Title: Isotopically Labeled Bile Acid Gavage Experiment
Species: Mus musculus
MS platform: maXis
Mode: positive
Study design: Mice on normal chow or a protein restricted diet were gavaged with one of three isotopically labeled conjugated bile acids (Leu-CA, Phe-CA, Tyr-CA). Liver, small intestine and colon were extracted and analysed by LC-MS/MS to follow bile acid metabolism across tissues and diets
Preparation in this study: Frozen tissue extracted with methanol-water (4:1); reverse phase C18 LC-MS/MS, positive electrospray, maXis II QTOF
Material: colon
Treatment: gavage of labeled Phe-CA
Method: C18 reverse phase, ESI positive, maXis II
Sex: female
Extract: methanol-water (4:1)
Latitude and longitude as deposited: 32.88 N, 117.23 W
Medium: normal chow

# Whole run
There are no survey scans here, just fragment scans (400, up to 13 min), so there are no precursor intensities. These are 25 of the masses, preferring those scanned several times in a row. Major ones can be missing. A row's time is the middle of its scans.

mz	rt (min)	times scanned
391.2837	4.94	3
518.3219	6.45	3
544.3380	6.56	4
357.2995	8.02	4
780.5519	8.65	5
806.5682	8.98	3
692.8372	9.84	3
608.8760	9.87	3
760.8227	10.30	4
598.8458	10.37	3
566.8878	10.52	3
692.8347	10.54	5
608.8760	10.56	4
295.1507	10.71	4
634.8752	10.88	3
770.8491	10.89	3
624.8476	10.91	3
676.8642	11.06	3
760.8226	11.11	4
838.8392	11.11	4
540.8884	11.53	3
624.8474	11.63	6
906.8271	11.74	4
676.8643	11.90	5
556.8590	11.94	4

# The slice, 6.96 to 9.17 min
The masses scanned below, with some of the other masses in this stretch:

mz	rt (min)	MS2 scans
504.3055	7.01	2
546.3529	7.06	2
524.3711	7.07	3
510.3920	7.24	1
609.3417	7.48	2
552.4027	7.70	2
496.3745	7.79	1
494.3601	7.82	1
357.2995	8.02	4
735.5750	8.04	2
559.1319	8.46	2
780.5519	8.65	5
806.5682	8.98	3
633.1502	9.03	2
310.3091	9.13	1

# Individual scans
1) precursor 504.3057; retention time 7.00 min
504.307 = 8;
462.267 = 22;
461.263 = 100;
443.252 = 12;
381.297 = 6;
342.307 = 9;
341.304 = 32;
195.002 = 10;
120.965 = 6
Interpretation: Composition C23H48NNaO7P+; not identified further. A better scan would help confirm this.

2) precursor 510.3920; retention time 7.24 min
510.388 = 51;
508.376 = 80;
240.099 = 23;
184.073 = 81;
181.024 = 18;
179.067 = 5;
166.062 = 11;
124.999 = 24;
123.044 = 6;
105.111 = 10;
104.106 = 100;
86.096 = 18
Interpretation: Composition C26H57NO6P+; not identified further. A better scan would help confirm this.

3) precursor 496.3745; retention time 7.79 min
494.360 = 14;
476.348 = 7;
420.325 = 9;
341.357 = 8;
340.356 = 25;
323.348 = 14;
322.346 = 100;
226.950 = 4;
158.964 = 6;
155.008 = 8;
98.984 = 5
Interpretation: Composition C25H55NO6P+; not identified further. A better scan would help confirm this.

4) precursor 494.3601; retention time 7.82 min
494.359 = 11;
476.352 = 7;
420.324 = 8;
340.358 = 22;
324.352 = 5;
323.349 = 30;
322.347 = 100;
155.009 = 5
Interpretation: Tentative composition C25H53NO6P+. The call may need more than this one scan.

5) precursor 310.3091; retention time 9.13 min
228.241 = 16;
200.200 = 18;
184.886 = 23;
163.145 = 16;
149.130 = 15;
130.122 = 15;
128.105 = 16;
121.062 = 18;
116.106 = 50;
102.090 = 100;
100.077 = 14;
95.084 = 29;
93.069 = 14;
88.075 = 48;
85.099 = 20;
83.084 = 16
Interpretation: Fragment formulas: 116.106 C6H14NO+, 102.090 C5H12NO+. Tentative composition C20H40NO+.

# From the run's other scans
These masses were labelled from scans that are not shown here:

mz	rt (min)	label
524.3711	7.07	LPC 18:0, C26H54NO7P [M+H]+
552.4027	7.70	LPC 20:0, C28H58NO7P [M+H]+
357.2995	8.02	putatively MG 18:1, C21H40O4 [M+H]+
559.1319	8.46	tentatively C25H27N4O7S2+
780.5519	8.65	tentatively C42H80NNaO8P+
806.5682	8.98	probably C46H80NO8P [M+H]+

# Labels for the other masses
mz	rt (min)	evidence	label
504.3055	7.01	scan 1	probably C23H48NNaO7P+
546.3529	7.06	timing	probably [M+Na]+ of the molecule that gives 524.3711 (LPC 18:0)
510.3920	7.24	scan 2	probably C26H57NO6P+
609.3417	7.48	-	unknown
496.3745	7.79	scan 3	probably C25H55NO6P+
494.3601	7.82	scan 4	tentatively C25H53NO6P+
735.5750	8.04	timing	probably [2M+Na]+ of the molecule that gives 357.2995 (putatively MG 18:1)
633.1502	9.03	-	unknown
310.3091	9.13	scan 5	tentatively C20H40NO+

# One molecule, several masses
- At 7.07 min, 2 masses probably come from one molecule, LPC 18:0 (C26H54NO7P): 524.3711 [M+H]+ and 546.3529 [M+Na]+.
- At 8.02 min, 2 masses probably come from one molecule, putatively MG 18:1 (C21H40O4): 357.2995 [M+H]+ and 735.5750 [2M+Na]+.